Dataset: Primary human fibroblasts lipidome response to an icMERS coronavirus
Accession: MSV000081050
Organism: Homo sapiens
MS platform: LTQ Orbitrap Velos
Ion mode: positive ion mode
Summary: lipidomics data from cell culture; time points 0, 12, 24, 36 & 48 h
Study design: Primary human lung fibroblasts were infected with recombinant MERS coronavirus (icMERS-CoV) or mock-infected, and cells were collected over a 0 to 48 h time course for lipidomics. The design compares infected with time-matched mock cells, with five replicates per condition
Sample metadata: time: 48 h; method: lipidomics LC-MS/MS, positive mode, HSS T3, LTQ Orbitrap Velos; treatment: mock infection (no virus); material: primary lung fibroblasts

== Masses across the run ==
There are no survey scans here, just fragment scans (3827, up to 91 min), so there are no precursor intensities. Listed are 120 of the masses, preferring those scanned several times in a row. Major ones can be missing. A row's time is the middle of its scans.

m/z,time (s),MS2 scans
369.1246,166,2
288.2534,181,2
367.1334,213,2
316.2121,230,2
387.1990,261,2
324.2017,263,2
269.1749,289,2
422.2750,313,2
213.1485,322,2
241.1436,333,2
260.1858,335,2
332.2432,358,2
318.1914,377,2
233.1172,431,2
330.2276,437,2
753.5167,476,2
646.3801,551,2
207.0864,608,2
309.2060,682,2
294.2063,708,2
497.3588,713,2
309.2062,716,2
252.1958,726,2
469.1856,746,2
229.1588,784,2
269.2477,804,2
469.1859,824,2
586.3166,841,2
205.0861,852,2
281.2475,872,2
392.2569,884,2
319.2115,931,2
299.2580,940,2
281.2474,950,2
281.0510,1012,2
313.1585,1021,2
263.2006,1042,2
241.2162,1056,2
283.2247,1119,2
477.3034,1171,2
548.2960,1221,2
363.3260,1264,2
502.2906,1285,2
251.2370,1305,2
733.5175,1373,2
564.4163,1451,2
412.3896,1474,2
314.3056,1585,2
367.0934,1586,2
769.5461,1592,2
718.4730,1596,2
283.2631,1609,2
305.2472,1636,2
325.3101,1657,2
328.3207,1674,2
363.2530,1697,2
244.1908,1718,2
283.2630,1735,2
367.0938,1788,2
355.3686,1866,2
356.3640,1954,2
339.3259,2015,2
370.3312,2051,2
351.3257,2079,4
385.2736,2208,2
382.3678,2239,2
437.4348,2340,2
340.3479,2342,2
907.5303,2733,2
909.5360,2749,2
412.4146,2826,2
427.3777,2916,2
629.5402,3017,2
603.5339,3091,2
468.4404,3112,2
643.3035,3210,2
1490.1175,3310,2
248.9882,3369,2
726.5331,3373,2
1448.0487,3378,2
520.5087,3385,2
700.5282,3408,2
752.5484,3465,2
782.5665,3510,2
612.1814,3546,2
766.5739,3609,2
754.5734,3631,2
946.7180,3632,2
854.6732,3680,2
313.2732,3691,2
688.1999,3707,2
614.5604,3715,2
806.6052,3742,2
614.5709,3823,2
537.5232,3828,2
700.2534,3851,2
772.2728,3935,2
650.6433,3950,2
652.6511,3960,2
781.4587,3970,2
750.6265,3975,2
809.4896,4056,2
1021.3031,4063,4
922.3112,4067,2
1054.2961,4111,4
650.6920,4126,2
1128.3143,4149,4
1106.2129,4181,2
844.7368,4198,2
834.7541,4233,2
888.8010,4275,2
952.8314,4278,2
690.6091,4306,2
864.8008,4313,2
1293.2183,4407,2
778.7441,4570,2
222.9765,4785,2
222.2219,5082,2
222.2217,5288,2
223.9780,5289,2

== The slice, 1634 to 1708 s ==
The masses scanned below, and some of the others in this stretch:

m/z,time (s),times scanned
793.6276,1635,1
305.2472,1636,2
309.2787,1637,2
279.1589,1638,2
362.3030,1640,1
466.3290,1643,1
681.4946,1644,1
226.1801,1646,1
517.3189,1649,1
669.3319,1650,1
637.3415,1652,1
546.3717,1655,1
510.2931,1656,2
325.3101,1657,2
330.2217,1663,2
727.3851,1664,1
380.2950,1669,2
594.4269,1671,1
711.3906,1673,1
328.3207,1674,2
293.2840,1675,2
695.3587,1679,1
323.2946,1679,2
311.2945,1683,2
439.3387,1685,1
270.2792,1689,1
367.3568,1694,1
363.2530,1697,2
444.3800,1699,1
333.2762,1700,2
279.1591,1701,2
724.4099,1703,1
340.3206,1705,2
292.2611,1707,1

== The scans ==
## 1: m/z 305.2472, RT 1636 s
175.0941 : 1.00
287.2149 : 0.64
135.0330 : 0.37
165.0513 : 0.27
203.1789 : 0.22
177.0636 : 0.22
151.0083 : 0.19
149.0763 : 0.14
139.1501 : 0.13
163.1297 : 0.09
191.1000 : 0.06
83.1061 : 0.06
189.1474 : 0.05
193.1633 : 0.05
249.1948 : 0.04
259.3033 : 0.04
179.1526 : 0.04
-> Tentative composition C20H33O2+. Some main peaks are unassigned, so the spectrum may be mixed.

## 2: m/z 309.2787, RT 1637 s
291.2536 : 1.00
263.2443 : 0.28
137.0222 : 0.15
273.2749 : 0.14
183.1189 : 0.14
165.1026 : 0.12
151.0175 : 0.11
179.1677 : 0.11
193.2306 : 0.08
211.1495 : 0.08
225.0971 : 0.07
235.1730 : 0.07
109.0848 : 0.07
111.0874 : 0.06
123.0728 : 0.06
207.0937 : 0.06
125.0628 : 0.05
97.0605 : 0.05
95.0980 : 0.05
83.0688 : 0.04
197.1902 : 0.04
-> Ion formula C20H37O2+; adduct and structure open. This scan alone may not settle the call. Some main peaks are unassigned, so the spectrum may be mixed.

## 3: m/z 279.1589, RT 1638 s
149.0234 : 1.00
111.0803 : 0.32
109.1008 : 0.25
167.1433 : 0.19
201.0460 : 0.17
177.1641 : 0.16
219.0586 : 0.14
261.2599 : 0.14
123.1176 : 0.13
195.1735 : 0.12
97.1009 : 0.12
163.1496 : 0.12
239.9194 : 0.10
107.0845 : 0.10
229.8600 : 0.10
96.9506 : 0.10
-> Ion C16H23O4+, likely [M+H]+ of C16H22O4; structure open. Confidence 0.87.
Chance of each structure for C16H22O4 [M+H]+:
- Dibutyl phthalate, CCCCOC(=O)c1ccccc1C(=O)OCCCC: 0.13
- Octyl hydrogen phthalate, CCCCCCCCOC(=O)c1ccccc1C(=O)O: 0.03
- something else: 0.84
Assigned peaks:
- 97.1009: C7H13+
- 107.0845: C8H11+
- 109.1008: C8H13+
- 111.0803: C7H11O+
- 123.1176: C9H15+
- 149.0234: C8H5O3+
- 167.1433: C11H19O+
- 177.1641: C13H21+
- 195.1735: C13H23O+

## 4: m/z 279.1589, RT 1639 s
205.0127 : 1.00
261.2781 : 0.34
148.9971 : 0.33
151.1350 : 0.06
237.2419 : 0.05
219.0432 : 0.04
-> Ion formula C16H23O4+; adduct and structure open. This scan alone may not settle the call. Some main peaks are unassigned, so the spectrum may be mixed.

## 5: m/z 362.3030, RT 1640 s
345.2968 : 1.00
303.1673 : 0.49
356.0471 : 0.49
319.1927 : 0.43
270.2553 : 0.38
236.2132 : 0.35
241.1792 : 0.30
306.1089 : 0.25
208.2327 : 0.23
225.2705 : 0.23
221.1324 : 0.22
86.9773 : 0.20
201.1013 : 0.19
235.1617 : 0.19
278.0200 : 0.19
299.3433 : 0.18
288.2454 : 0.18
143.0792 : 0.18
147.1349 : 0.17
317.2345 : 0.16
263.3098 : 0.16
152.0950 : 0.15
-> Ion formula C21H41NNaO2+; adduct and structure open. This ion alone may not settle the call.

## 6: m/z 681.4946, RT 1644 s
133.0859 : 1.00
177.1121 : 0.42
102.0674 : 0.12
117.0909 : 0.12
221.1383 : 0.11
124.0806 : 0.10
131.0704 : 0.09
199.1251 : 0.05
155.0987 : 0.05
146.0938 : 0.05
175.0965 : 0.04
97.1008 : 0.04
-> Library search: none. No formula scored well. Low-mass fragments fit 133.0859 C6H13O3+, 131.0704 C6H11O3+, 117.0909 C6H13O2+. Possible markers: 133.0859 (polyethylene glycol unit).

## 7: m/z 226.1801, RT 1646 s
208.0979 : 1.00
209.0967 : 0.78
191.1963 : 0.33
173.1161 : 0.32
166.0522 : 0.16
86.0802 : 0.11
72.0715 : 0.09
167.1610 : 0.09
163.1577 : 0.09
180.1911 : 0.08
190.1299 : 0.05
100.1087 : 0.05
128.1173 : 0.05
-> Tentative composition C13H24NO2+. This scan alone may not settle the call. Some main peaks are unassigned, so the spectrum may be mixed.

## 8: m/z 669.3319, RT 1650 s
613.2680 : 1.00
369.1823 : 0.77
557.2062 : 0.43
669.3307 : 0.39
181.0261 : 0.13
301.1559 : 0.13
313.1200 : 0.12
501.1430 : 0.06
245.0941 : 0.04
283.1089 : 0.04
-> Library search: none. Candidate ion formulas, none certain: C41H46N2NaO5+, score 0.14. Mass differences fit C4H8 to 613.2680.

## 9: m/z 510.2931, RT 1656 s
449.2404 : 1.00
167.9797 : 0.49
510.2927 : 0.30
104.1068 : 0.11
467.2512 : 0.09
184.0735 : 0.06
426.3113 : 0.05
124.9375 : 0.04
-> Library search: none. Candidate ion formulas, none certain: C27H41N3NaO5+, score 0.09. Low-mass fragments fit 104.1068 C5H14NO+.

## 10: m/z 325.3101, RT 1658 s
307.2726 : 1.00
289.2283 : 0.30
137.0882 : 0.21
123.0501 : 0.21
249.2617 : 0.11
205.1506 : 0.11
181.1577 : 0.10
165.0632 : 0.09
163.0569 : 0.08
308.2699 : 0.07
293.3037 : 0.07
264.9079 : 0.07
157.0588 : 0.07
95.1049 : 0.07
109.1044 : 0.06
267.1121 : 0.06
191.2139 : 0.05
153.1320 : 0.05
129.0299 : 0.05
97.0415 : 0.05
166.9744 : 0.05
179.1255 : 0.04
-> Ion formula C21H41O2+; adduct and structure open. This scan alone may not settle the call. Some main peaks are unassigned, so the spectrum may be mixed.

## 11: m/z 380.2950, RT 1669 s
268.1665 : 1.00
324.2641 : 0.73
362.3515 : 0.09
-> Ion formula C26H38NO+; adduct and structure open. This scan alone may not settle the call. Some main peaks are unassigned, so the spectrum may be mixed.

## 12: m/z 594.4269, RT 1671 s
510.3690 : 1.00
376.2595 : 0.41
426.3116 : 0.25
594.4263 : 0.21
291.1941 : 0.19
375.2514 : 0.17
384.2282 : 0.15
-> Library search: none. Candidate ion formulas, none certain: C36H56N3O4+, score 0.52. Under C36H56N3O4+: assigned product ions: 510.3690 C31H48N3O3+, 426.3116 C26H40N3O2+, 384.2282 C22H30N3O3+, 376.2595 C21H34N3O3+.

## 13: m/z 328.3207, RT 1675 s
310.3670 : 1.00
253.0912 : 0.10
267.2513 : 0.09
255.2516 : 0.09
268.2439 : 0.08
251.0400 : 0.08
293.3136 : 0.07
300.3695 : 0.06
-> Ion formula C20H42NO2+; adduct and structure open. Some main peaks are unassigned, so the spectrum may be mixed.

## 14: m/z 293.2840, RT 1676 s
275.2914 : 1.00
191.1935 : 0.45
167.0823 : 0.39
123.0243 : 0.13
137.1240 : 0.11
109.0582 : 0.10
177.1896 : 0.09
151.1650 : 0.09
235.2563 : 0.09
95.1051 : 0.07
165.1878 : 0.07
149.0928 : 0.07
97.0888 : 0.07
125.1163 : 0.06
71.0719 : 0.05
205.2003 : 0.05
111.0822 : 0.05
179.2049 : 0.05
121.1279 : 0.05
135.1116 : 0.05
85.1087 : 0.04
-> Ion formula C20H37O+; adduct and structure open. This scan alone may not settle the call. Some main peaks are unassigned, so the spectrum may be mixed.

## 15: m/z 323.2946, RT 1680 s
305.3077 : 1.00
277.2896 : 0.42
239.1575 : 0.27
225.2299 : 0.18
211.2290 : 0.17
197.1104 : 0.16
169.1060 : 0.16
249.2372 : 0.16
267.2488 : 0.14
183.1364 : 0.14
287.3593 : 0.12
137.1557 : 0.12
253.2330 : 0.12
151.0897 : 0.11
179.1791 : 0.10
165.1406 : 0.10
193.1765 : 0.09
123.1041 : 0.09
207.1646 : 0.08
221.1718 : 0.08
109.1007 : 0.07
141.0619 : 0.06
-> Ion formula C21H39O2+; adduct and structure open. This scan alone may not settle the call. Some main peaks are unassigned, so the spectrum may be mixed.

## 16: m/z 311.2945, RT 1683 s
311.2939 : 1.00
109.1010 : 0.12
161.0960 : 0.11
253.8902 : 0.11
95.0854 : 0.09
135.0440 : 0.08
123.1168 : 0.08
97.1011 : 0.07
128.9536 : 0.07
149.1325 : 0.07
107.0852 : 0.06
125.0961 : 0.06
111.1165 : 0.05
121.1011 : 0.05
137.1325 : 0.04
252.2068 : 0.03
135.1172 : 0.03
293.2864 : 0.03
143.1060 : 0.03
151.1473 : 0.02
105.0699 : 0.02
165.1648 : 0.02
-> Ion C20H39O2+, likely [M+H]+ of C20H38O2; structure open. Confidence 0.77.
Assigned peaks:
- 95.0854: C7H11+
- 97.1011: C7H13+
- 105.0699: C8H9+
- 107.0852: C8H11+
- 109.1010: C8H13+
- 111.1165: C8H15+
- 121.1011: C9H13+
- 123.1168: C9H15+
- 125.0961: C8H13O+
- 135.1172: C10H15+
- 137.1325: C10H17+
- 143.1060: C8H15O2+
- 149.1325: C11H17+
- 151.1473: C11H19+
- 311.2939: C20H39O2+ (precursor)

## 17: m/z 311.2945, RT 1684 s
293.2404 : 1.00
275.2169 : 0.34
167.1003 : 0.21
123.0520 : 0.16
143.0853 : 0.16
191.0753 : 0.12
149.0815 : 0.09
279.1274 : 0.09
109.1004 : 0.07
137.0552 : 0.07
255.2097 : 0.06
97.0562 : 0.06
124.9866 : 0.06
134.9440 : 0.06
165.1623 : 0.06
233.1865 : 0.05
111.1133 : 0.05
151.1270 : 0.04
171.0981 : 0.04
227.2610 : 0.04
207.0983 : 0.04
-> Tentative composition C20H39O2+. Some main peaks are unassigned, so the spectrum may be mixed.

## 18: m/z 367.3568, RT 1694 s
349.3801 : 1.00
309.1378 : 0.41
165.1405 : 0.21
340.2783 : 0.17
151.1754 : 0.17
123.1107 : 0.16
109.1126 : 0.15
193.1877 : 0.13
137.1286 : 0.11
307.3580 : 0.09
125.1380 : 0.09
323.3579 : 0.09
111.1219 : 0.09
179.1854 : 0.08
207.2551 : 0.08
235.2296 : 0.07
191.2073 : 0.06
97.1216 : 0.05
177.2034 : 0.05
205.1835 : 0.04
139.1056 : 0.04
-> Tentative composition C24H47O2+. Some main peaks are unassigned, so the spectrum may be mixed.

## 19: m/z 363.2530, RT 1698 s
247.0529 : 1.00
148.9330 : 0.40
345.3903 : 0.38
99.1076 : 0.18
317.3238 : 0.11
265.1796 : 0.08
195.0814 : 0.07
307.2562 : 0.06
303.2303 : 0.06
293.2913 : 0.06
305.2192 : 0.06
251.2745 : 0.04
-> Tentative composition C22H35O4+. Some main peaks are unassigned, so the spectrum may be mixed.

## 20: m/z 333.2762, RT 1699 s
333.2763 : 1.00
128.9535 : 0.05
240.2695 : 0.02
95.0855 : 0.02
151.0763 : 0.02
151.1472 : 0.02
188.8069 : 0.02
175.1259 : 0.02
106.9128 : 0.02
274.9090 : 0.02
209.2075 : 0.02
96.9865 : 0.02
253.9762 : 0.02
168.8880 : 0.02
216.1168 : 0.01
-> Tentative composition C20H38NaO2+. This ion alone may not settle the call.

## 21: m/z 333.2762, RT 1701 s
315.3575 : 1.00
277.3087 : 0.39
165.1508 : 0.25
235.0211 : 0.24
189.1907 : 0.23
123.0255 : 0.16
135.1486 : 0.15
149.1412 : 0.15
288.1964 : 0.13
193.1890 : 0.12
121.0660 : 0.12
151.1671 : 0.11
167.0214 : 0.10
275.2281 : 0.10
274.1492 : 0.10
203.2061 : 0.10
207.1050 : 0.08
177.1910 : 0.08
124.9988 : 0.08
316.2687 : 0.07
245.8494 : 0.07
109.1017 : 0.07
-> Tentative composition C20H38NaO2+. This ion alone may not settle the call. Some main peaks are unassigned, so the spectrum may be mixed.

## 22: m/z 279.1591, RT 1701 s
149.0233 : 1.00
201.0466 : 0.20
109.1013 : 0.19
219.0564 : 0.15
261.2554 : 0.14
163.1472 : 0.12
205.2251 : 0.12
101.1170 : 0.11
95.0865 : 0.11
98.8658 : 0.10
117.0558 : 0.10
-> Ion C16H23O4+, likely [M+H]+ of C16H22O4; structure open. This scan alone may not settle the call. Confidence 0.89.
Chance of each structure for C16H22O4 [M+H]+:
- Dibutyl phthalate, CCCCOC(=O)c1ccccc1C(=O)OCCCC: 0.31
- Diisobutyl phthalate, CC(C)COC(=O)c1ccccc1C(=O)OCC(C)C: 0.05
- Octyl hydrogen phthalate, CCCCCCCCOC(=O)c1ccccc1C(=O)O: 0.04
- something else: 0.60
Assigned peaks:
- 95.0865: C7H11+
- 109.1013: C8H13+
- 149.0233: C8H5O3+
- 163.1472: C12H19+

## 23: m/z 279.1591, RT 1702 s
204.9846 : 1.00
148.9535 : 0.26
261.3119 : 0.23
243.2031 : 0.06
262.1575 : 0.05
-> Ion formula C16H23O4+; adduct and structure open. This scan alone may not settle the call. Some main peaks are unassigned, so the spectrum may be mixed.

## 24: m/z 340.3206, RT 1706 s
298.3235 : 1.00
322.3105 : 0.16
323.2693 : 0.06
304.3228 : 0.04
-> Ion formula C21H42NO2+; adduct and structure open. Confidence 0.96.
Assigned peaks:
- 322.3105: C21H40NO+

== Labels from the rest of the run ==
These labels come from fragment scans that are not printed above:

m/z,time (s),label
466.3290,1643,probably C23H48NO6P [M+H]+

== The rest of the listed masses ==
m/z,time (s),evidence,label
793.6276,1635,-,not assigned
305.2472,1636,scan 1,tentatively C20H33O2+ (the spectrum may be mixed)
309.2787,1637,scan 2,probably C20H37O2+ (the spectrum may be mixed)
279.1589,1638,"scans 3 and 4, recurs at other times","probably C16H22O4 [M+H]+ (perhaps background, or a peak's tail)"
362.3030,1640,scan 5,probably C21H41NNaO2+
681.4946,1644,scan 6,not assigned
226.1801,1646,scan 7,tentatively C13H24NO2+ (the spectrum may be mixed)
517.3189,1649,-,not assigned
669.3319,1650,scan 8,not assigned
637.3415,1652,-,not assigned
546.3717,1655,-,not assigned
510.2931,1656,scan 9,not assigned
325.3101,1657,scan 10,probably C21H41O2+ (the spectrum may be mixed)
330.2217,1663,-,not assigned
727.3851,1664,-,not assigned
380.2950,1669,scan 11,probably C26H38NO+ (the spectrum may be mixed)
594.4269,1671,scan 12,not assigned
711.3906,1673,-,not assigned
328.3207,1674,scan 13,probably C20H42NO2+ (the spectrum may be mixed)
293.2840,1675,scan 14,probably C20H37O+ (the spectrum may be mixed)
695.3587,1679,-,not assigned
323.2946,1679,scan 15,probably C21H39O2+ (the spectrum may be mixed)
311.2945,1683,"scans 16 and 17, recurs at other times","probably C20H38O2 [M+H]+ (perhaps background, or a peak's tail)"
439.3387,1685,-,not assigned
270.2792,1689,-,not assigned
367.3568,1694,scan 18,tentatively C24H47O2+ (the spectrum may be mixed)
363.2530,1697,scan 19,tentatively C22H35O4+ (the spectrum may be mixed)
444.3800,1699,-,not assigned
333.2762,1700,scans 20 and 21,tentatively C20H38NaO2+
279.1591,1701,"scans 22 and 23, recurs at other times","probably C16H22O4 [M+H]+ (perhaps background, or a peak's tail)"
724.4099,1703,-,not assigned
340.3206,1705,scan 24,C21H42NO2+
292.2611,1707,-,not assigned